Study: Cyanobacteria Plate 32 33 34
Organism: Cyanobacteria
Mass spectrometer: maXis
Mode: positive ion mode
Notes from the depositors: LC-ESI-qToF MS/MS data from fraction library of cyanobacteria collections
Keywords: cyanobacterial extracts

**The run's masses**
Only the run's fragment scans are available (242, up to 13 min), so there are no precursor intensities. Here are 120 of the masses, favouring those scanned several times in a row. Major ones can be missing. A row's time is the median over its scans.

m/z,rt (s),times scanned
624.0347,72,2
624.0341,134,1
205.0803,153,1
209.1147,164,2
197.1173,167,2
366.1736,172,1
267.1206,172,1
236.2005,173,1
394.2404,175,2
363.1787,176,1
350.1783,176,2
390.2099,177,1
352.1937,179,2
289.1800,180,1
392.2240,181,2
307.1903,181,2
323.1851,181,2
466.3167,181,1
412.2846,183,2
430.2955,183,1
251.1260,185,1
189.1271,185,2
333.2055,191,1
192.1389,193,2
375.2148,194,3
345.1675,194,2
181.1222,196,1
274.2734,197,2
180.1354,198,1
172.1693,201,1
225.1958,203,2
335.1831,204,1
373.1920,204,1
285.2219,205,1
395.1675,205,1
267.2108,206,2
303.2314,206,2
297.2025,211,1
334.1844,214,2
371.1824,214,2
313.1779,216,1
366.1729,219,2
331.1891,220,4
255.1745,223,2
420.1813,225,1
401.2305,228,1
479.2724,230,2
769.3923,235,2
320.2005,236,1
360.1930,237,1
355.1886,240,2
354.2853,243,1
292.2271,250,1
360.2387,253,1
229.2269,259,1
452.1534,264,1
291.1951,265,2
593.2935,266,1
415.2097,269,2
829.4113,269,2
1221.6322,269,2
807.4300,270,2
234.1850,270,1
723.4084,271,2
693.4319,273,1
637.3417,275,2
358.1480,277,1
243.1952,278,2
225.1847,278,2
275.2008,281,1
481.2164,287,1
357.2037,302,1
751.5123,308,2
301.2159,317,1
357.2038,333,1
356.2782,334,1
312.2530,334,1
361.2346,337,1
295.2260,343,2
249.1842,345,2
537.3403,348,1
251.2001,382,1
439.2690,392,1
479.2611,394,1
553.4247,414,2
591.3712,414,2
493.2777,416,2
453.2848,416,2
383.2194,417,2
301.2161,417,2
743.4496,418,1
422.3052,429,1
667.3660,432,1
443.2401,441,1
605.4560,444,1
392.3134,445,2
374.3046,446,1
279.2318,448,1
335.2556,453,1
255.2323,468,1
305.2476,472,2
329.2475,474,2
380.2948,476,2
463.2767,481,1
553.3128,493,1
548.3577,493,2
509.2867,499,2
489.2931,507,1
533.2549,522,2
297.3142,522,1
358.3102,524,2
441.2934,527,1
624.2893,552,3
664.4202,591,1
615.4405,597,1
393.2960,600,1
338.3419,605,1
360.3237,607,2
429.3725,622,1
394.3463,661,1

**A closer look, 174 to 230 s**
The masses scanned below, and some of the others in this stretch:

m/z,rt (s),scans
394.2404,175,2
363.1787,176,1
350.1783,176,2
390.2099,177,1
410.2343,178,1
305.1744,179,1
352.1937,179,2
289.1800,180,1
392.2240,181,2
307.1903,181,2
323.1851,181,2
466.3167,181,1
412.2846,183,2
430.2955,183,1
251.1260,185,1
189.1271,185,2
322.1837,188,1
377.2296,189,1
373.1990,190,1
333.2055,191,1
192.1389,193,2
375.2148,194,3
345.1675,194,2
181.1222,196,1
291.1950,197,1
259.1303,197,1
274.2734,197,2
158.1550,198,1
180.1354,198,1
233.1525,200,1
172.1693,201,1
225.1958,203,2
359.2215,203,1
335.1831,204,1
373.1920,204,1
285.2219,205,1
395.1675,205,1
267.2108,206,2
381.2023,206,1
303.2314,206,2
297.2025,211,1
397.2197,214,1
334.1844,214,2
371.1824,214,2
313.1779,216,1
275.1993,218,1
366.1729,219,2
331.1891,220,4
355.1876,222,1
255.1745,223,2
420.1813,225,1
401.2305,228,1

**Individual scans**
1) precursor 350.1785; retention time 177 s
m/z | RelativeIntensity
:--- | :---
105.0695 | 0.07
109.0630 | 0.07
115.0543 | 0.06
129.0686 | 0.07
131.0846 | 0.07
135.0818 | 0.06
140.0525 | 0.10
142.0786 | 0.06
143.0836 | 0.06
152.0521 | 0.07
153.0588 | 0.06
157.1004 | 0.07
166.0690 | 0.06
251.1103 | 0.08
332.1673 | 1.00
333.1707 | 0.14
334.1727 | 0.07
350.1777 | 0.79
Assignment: C19H28NO3S+; most likely C19H27NO3S as [M+H]+. No structure assigned.
Peak formulas, by exact mass: m/z 350.1777 precursor; m/z 332.1673 C19H26NO2S+; m/z 251.1103 C14H19O2S+; m/z 166.0690 C9H12NS+; m/z 157.1004 C12H13+; m/z 153.0588 C5H13O3S+; m/z 152.0521 C8H10NS+; m/z 140.0525 C7H10NS+; m/z 131.0846 C10H11+; m/z 115.0543 C9H7+; m/z 105.0695 C8H9+

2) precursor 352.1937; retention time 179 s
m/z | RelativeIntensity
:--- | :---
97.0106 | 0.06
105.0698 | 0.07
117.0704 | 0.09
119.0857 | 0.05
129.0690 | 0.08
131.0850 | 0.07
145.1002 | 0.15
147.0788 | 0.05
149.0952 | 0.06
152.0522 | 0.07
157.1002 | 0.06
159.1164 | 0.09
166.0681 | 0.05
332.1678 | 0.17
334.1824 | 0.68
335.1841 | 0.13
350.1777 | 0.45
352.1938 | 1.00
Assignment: Ion formula probably C19H30NO3S+.
Peak formulas, by exact mass: m/z 352.1938 precursor; m/z 334.1824 C19H28NO2S+; m/z 166.0681 C9H12NS+; m/z 159.1164 C12H15+; m/z 157.1002 C12H13+; m/z 152.0522 C8H10NS+; m/z 149.0952 C10H13O+; m/z 145.1002 C11H13+; m/z 131.0850 C10H11+; m/z 129.0690 C10H9+; m/z 119.0857 C9H11+; m/z 117.0704 C9H9+; m/z 105.0698 C8H9+; m/z 97.0106 C5H5S+

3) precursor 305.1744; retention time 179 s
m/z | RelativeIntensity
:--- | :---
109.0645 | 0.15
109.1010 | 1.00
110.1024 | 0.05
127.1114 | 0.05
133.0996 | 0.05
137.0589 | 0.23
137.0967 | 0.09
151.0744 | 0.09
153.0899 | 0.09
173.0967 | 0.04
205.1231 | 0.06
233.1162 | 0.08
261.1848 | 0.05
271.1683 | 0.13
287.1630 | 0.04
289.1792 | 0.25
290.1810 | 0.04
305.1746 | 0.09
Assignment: Composition C18H25O4+; not identified further.
Peak formulas, by exact mass: m/z 305.1746 precursor; m/z 287.1630 C18H23O3+; m/z 261.1848 C17H25O2+; m/z 233.1162 C14H17O3+; m/z 205.1231 C13H17O2+; m/z 173.0967 C12H13O+; m/z 153.0899 C9H13O2+; m/z 151.0744 C9H11O2+; m/z 137.0967 C9H13O+; m/z 137.0589 C8H9O2+; m/z 127.1114 C8H15O+; m/z 109.1010 C8H13+; m/z 109.0645 C7H9O+

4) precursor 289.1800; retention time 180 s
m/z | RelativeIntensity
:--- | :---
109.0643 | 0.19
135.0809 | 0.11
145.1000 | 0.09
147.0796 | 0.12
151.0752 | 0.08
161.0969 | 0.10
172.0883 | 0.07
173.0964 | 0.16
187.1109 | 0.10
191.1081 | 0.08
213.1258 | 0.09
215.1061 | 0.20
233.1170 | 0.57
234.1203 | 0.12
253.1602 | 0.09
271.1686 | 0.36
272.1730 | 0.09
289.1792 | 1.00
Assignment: Composition C18H25O3+; not identified further.
Peak formulas, by exact mass: m/z 289.1792 precursor; m/z 271.1686 C18H23O2+; m/z 253.1602 C18H21O+; m/z 233.1170 C14H17O3+; m/z 215.1061 C14H15O2+; m/z 213.1258 C15H17O+; m/z 187.1109 C13H15O+; m/z 173.0964 C12H13O+; m/z 172.0883 C12H12O+•; m/z 161.0969 C11H13O+; m/z 151.0752 C9H11O2+; m/z 147.0796 C10H11O+; m/z 145.1000 C11H13+; m/z 135.0809 C9H11O+; m/z 109.0643 C7H9O+

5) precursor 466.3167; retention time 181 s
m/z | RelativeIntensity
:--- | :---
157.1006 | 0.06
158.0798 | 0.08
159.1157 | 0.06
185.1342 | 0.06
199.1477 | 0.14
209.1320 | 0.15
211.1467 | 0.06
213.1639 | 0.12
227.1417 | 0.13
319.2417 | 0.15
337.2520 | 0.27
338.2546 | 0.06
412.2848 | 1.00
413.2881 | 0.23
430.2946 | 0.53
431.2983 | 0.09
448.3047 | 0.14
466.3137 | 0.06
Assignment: [M+H]+, C26H43NO6, CC(CCC(=O)NCC(=O)O)C1CCC2C3C(O)CC4CC(O)CCC4(C)C3CC(O)C12C, glycocholic acid [level 2].
Peak formulas, by exact mass: m/z 466.3137 precursor; m/z 448.3047 C26H42NO5+; m/z 430.2946 C26H40NO4+; m/z 412.2848 C26H38NO3+; m/z 337.2520 C24H33O+; m/z 319.2417 C24H31+; m/z 227.1417 C16H19O+; m/z 213.1639 C16H21+; m/z 211.1467 C16H19+; m/z 209.1320 C16H17+; m/z 199.1477 C15H19+; m/z 159.1157 C12H15+; m/z 157.1006 C12H13+

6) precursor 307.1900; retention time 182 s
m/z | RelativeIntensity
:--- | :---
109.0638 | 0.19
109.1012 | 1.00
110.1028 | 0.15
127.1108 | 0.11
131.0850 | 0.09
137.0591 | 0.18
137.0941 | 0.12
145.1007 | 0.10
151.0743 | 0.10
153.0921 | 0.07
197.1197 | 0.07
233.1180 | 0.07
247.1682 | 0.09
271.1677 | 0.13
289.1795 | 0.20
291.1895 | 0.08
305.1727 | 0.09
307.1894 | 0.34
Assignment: Composition C18H27O4+; not identified further.
Peak formulas, by exact mass: m/z 307.1894 precursor; m/z 289.1795 C18H25O3+; m/z 271.1677 C18H23O2+; m/z 247.1682 C16H23O2+; m/z 233.1180 C14H17O3+; m/z 151.0743 C9H11O2+; m/z 145.1007 C11H13+; m/z 137.0591 C8H9O2+; m/z 131.0850 C10H11+; m/z 127.1108 C8H15O+; m/z 109.1012 C8H13+; m/z 109.0638 C7H9O+

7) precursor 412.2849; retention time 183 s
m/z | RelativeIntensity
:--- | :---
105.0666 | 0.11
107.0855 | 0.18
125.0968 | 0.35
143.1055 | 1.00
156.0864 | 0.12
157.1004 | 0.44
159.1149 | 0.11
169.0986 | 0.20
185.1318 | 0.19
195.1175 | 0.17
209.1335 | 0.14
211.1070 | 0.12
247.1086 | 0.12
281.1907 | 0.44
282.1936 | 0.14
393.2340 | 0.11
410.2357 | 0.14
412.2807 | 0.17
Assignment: Ion formula probably C26H38NO3+.
Peak formulas, by exact mass: m/z 412.2807 precursor; m/z 281.1907 C20H25O+; m/z 209.1335 C16H17+; m/z 195.1175 C15H15+; m/z 185.1318 C14H17+; m/z 157.1004 C12H13+; m/z 143.1055 C8H15O2+; m/z 125.0968 C8H13O+; m/z 107.0855 C8H11+

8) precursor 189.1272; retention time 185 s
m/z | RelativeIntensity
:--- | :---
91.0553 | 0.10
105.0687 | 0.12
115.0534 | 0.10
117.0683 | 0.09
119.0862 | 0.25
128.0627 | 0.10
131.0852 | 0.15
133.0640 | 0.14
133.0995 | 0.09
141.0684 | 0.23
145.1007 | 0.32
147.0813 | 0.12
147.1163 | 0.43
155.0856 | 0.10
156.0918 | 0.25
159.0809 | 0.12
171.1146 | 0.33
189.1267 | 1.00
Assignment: Composition C13H17O+; not identified further.
Peak formulas, by exact mass: m/z 189.1267 precursor; m/z 159.0809 C11H11O+; m/z 155.0856 C12H11+; m/z 147.1163 C11H15+; m/z 147.0813 C10H11O+; m/z 145.1007 C11H13+; m/z 133.0640 C9H9O+; m/z 131.0852 C10H11+; m/z 128.0627 C10H8+•; m/z 119.0862 C9H11+; m/z 115.0534 C9H7+; m/z 105.0687 C8H9+; m/z 91.0553 C7H7+

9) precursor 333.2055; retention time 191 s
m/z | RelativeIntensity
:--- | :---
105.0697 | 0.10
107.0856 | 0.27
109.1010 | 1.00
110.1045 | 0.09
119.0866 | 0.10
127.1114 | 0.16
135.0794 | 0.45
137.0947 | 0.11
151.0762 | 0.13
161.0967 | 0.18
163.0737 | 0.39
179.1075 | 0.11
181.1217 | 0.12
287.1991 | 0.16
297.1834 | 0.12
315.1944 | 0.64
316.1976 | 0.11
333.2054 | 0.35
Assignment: Composition C20H29O4+; not identified further.
Peak formulas, by exact mass: m/z 333.2054 precursor; m/z 315.1944 C20H27O3+; m/z 297.1834 C20H25O2+; m/z 287.1991 C19H27O2+; m/z 181.1217 C11H17O2+; m/z 179.1075 C11H15O2+; m/z 161.0967 C11H13O+; m/z 151.0762 C9H11O2+; m/z 135.0794 C9H11O+; m/z 127.1114 C8H15O+; m/z 109.1010 C8H13+; m/z 107.0856 C8H11+; m/z 105.0697 C8H9+

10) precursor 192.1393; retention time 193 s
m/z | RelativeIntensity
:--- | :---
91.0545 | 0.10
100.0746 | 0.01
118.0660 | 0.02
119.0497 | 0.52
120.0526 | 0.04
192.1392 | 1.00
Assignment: Composition C12H18NO+; not identified further. Class: Benzene and substituted derivatives.
Peak formulas, by exact mass: m/z 192.1392 precursor; m/z 119.0497 C8H7O+; m/z 91.0545 C7H7+

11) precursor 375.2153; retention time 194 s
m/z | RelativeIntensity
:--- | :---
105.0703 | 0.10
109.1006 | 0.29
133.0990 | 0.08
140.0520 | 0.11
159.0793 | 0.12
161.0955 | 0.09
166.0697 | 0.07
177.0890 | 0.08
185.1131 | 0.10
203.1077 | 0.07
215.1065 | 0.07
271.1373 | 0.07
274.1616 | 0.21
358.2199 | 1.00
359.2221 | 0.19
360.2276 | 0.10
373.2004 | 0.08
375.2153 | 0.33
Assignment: Ion formula probably C22H31O5+. This scan alone may not settle the call. Some main peaks are unassigned, so the spectrum may be mixed.

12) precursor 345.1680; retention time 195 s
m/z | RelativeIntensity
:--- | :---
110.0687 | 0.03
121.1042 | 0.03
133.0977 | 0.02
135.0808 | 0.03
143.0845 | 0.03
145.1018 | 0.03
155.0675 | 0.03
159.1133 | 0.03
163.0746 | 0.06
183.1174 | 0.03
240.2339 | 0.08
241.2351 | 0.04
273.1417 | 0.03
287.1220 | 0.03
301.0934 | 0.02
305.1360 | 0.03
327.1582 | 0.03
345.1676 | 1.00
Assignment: Ion formula probably C18H26NaO5+.

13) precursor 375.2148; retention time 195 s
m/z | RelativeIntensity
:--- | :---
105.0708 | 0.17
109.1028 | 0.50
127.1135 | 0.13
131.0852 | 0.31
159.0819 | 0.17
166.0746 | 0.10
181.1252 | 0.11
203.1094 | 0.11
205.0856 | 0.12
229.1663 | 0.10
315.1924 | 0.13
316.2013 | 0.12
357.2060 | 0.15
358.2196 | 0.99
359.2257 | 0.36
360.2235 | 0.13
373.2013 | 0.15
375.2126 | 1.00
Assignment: Ion formula probably C20H32NaO5+.

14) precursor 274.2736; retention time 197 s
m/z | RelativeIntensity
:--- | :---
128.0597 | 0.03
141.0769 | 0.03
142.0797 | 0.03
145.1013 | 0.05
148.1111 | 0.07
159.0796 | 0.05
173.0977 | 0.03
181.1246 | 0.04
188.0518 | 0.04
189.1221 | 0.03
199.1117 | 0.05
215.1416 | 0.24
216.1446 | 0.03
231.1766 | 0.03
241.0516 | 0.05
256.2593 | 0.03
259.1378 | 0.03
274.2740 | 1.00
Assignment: Composition C16H36NO2+; not identified further. This scan alone may not settle the call.

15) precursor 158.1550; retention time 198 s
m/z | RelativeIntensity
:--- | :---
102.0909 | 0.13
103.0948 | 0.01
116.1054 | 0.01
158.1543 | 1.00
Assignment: C9H20NO+; most likely C9H19NO as [M+H]+. No structure assigned.
Chance of each structure for C9H19NO [M+H]+: N-(2-methylpropyl)pentanamide, CCCCC(=O)NCC(C)C: 0.06; N,N-dibutylformamide, CCCCN(C=O)CCCC: 0.03; 3-methyl-N-(2-methylpropyl)butanamide, CC(C)CNC(=O)CC(C)C: 0.03; other: 0.88
Peak formulas, by exact mass: m/z 158.1543 precursor; m/z 102.0909 C5H12NO+

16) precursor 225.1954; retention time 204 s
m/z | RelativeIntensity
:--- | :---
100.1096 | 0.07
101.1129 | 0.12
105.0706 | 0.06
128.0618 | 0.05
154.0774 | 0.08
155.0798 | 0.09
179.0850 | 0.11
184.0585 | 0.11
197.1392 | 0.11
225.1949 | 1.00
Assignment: Ion formula probably C13H25N2O+. This scan alone may not settle the call.

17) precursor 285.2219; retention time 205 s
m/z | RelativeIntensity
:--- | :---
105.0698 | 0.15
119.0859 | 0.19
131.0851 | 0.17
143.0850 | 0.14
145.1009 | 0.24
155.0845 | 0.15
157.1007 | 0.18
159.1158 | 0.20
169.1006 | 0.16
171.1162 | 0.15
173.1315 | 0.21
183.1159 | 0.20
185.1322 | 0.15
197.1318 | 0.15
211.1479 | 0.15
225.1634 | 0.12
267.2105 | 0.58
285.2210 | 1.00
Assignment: Composition C20H29O+; not identified further.
Peak formulas, by exact mass: m/z 285.2210 precursor; m/z 267.2105 C20H27+; m/z 225.1634 C17H21+; m/z 211.1479 C16H19+; m/z 197.1318 C15H17+; m/z 185.1322 C14H17+; m/z 183.1159 C14H15+; m/z 173.1315 C13H17+; m/z 171.1162 C13H15+; m/z 169.1006 C13H13+; m/z 159.1158 C12H15+; m/z 157.1007 C12H13+; m/z 155.0845 C12H11+; m/z 145.1009 C11H13+; m/z 143.0850 C11H11+; m/z 131.0851 C10H11+; m/z 119.0859 C9H11+; m/z 105.0698 C8H9+

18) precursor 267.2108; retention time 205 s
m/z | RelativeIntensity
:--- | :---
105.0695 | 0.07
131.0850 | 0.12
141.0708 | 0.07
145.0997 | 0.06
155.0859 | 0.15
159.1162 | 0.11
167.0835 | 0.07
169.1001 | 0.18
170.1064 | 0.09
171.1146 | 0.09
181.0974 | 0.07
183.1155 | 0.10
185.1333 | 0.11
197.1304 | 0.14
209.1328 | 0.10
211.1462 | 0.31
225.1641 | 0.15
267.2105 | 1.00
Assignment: Composition C20H27+; not identified further.
Peak formulas, by exact mass: m/z 267.2105 precursor; m/z 225.1641 C17H21+; m/z 209.1328 C16H17+; m/z 185.1333 C14H17+; m/z 183.1155 C14H15+; m/z 169.1001 C13H13+; m/z 159.1162 C12H15+; m/z 155.0859 C12H11+; m/z 141.0708 C11H9+; m/z 131.0850 C10H11+; m/z 105.0695 C8H9+

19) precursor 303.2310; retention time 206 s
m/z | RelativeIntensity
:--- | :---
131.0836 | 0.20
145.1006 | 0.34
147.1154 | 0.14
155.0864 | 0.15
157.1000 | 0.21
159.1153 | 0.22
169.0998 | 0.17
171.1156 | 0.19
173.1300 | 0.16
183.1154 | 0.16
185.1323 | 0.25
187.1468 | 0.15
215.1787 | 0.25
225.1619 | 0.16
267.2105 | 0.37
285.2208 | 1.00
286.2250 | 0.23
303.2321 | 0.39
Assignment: Composition C20H31O2+; not identified further.
Peak formulas, by exact mass: m/z 303.2321 precursor; m/z 285.2208 C20H29O+; m/z 267.2105 C20H27+; m/z 215.1787 C16H23+; m/z 187.1468 C14H19+; m/z 185.1323 C14H17+; m/z 171.1156 C13H15+; m/z 157.1000 C12H13+; m/z 155.0864 C12H11+; m/z 145.1006 C11H13+

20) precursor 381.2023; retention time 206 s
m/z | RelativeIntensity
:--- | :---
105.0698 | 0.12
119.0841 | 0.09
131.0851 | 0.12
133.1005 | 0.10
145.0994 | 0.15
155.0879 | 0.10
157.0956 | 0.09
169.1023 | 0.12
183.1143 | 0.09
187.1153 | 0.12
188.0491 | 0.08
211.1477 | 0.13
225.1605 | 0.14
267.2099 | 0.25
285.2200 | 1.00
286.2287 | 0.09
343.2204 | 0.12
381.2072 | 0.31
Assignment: Ion formula probably C22H30NaO4+. This scan alone may not settle the call.
Peak formulas, by exact mass: m/z 381.2072 precursor; m/z 211.1477 C16H19+; m/z 133.1005 C10H13+; m/z 131.0851 C10H11+; m/z 105.0698 C8H9+

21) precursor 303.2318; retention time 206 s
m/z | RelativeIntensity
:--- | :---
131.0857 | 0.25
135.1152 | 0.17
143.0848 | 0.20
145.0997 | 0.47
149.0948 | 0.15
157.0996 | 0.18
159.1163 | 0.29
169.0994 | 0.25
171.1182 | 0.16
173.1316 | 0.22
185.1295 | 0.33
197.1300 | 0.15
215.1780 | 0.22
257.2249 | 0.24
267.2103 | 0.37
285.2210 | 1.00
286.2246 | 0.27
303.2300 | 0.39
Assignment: Composition C20H31O2+; not identified further.

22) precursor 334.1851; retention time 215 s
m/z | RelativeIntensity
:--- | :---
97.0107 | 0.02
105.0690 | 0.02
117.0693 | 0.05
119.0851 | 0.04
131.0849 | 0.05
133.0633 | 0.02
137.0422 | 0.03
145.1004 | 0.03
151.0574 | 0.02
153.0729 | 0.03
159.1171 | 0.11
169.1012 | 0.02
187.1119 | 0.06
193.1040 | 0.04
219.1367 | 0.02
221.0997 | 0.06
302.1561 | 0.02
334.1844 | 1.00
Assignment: Ion formula probably C19H28NO2S+.
Peak formulas, by exact mass: m/z 334.1844 precursor; m/z 302.1561 C18H24NOS+; m/z 221.0997 C13H17OS+; m/z 219.1367 C14H19O2+; m/z 193.1040 C12H17S+; m/z 187.1119 C13H15O+; m/z 169.1012 C13H13+; m/z 159.1171 C12H15+; m/z 153.0729 C9H13S+; m/z 151.0574 C9H11S+; m/z 145.1004 C11H13+; m/z 137.0422 C8H9S+; m/z 131.0849 C10H11+; m/z 119.0851 C9H11+; m/z 117.0693 C9H9+; m/z 105.0690 C8H9+; m/z 97.0107 C5H5S+

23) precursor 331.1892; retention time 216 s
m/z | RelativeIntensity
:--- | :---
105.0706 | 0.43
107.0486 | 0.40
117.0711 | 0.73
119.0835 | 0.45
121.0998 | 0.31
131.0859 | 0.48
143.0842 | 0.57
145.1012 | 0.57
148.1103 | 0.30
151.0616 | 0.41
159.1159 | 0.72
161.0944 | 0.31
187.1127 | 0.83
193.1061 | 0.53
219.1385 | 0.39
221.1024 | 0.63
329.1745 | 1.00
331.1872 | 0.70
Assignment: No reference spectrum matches. No formula scored well. Low-mass fragments fit 145.1012 C11H13+, 131.0859 C10H11+, 105.0706 C8H9+.

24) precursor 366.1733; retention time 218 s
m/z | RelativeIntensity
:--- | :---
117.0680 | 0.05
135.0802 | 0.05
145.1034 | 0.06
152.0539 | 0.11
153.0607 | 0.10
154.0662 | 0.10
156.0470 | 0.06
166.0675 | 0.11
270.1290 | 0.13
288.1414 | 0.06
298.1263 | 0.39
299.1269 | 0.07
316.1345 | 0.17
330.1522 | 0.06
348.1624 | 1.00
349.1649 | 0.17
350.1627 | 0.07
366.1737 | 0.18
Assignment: Ion formula probably C19H28NO4S+.
Peak formulas, by exact mass: m/z 366.1737 precursor; m/z 348.1624 C19H26NO3S+; m/z 330.1522 C19H24NO2S+; m/z 316.1345 C18H22NO2S+; m/z 298.1263 C18H20NOS+; m/z 288.1414 C17H22NOS+; m/z 270.1290 C14H22O3S+•; m/z 166.0675 C9H12NS+; m/z 156.0470 C7H10NOS+; m/z 145.1034 C8H17S+; m/z 135.0802 C9H11O+

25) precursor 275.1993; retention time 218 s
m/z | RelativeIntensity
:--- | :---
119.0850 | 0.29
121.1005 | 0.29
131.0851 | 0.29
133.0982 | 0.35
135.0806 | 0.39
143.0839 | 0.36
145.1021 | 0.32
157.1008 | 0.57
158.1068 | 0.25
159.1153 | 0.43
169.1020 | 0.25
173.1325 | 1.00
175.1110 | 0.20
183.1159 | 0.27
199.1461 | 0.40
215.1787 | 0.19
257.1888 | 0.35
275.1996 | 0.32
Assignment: Composition C18H27O2+; not identified further.
Peak formulas, by exact mass: m/z 275.1996 precursor; m/z 257.1888 C18H25O+; m/z 215.1787 C16H23+; m/z 175.1110 C12H15O+; m/z 173.1325 C13H17+; m/z 157.1008 C12H13+; m/z 145.1021 C11H13+; m/z 135.0806 C9H11O+; m/z 131.0851 C10H11+; m/z 121.1005 C9H13+; m/z 119.0850 C9H11+

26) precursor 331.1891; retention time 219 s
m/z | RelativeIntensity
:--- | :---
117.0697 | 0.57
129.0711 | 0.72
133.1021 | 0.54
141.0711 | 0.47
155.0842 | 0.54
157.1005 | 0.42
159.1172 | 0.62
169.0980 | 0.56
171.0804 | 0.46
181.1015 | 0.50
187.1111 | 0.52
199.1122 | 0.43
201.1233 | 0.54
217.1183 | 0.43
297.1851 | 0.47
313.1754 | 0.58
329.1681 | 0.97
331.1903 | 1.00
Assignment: Ion formula probably C20H27O4+. This scan alone may not settle the call.

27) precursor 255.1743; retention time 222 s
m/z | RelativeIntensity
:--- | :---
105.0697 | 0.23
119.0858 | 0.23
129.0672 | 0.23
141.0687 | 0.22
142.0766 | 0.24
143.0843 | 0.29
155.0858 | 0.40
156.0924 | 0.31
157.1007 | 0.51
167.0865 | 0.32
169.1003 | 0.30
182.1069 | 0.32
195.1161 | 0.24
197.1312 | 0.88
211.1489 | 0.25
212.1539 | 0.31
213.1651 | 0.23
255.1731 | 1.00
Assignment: Composition C18H23O+; not identified further.
Peak formulas, by exact mass: m/z 255.1731 precursor; m/z 213.1651 C16H21+; m/z 211.1489 C16H19+; m/z 197.1312 C15H17+; m/z 195.1161 C15H15+; m/z 169.1003 C13H13+; m/z 167.0865 C13H11+; m/z 157.1007 C12H13+; m/z 156.0924 C12H12+•; m/z 155.0858 C12H11+; m/z 142.0766 C11H10+•; m/z 141.0687 C11H9+; m/z 119.0858 C9H11+; m/z 105.0697 C8H9+

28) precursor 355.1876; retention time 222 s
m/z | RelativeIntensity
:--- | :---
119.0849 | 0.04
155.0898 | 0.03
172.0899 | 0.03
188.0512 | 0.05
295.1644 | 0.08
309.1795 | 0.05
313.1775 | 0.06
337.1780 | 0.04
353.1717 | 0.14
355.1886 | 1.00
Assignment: Composition C20H28NaO4+; not identified further. This scan alone may not settle the call.

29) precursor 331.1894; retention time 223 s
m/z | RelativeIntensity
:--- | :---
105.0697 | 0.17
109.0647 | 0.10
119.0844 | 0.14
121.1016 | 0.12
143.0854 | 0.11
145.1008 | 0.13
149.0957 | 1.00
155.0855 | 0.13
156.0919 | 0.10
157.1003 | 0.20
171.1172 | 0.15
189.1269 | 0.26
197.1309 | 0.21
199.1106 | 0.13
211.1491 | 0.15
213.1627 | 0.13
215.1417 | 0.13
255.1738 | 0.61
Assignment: Ion formula probably C18H28NaO4+. This scan alone may not settle the call.
Peak formulas, by exact mass: m/z 255.1738 C18H23O+; m/z 211.1491 C16H19+; m/z 199.1106 C12H16NaO+; m/z 189.1269 C13H17O+; m/z 171.1172 C13H15+; m/z 157.1003 C12H13+; m/z 155.0855 C12H11+; m/z 149.0957 C10H13O+; m/z 145.1008 C11H13+; m/z 143.0854 C11H11+; m/z 121.1016 C9H13+; m/z 119.0844 C9H11+; m/z 109.0647 C7H9O+; m/z 105.0697 C8H9+

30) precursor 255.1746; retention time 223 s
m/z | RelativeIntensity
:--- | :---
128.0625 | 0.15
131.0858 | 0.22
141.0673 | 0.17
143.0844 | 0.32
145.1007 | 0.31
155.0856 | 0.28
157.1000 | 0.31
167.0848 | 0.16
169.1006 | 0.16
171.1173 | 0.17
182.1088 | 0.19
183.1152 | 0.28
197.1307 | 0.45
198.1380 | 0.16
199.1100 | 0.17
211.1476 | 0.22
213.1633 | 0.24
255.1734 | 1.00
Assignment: Composition C18H23O+; not identified further.
Peak formulas, by exact mass: m/z 255.1734 precursor; m/z 213.1633 C16H21+; m/z 211.1476 C16H19+; m/z 182.1088 C14H14+•; m/z 171.1173 C13H15+; m/z 169.1006 C13H13+; m/z 167.0848 C13H11+; m/z 155.0856 C12H11+; m/z 145.1007 C11H13+; m/z 143.0844 C11H11+; m/z 131.0858 C10H11+; m/z 128.0625 C10H8+•

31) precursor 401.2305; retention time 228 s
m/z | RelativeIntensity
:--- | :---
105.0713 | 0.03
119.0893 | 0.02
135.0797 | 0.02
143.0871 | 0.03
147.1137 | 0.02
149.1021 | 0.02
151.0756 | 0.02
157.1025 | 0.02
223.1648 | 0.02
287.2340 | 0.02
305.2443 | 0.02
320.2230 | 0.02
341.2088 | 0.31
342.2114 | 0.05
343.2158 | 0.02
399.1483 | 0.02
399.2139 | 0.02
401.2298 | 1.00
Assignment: Composition C22H34NaO5+; not identified further.
Chance of each structure for C22H34O5 [M+Na]+: CC(=O)OCC=C(C)CCC=C(CCC=C(CO)CCC=C(C)C)C(=O)O: 0.10; other: 0.90
Peak formulas, by exact mass: m/z 401.2298 precursor; m/z 341.2088 C20H30NaO3+; m/z 287.2340 C18H32NaO+; m/z 151.0756 C9H11O2+; m/z 135.0797 C9H11O+

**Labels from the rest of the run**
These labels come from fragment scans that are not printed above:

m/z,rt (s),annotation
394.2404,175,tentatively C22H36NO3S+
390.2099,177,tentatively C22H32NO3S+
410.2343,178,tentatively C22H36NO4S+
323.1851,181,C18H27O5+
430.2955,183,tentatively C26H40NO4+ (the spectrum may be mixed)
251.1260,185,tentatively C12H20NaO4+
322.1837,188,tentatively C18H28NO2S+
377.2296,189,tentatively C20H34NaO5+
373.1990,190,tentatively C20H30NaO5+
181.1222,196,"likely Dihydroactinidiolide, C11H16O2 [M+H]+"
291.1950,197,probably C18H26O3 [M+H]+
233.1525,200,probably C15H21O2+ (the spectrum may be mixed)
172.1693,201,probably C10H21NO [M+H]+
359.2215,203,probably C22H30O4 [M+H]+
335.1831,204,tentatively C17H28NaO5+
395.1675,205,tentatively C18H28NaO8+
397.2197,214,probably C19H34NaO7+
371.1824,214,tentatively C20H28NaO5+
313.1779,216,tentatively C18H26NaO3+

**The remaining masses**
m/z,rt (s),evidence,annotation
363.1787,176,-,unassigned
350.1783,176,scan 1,probably C19H27NO3S [M+H]+
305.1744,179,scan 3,C18H25O4+
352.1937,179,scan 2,tentatively C19H30NO3S+
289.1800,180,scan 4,C18H25O3+
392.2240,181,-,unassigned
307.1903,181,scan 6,C18H27O4+
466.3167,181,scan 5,"putatively glycocholic acid, C26H43NO6 [M+H]+"
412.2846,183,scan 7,tentatively C26H38NO3+
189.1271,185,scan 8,C13H17O+
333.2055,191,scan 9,C20H29O4+
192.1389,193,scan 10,C12H18NO+
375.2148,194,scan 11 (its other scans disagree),tentatively C22H31O5+ (the spectrum may be mixed)
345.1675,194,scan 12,tentatively C18H26NaO5+
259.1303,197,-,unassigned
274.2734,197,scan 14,probably C16H36NO2+
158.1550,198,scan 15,probably C9H19NO [M+H]+
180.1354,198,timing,probably [M+Na]+ of the molecule that gives 158.1550 (C9H19NO)
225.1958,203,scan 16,tentatively C13H25N2O+
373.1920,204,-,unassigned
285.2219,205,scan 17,C20H29O+
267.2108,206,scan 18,C20H27+
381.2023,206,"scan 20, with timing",probably [M+Na]+ of the molecule that gives 359.2215 (C22H30O4)
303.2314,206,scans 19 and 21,C20H31O2+
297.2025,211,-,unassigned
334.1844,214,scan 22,tentatively C19H28NO2S+
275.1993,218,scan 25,C18H27O2+
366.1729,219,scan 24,tentatively C19H28NO4S+
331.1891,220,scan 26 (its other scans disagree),tentatively C20H27O4+
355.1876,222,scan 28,probably C20H28NaO4+
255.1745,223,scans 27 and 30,C18H23O+
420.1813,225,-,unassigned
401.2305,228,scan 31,C22H34NaO5+

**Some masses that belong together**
- At 198 s, 2 masses probably come from one molecule, C9H19NO: 158.1550 [M+H]+ and 180.1354 [M+Na]+.
- At 203 s, 2 masses probably come from one molecule, C22H30O4: 359.2215 [M+H]+ and 381.2023 [M+Na]+.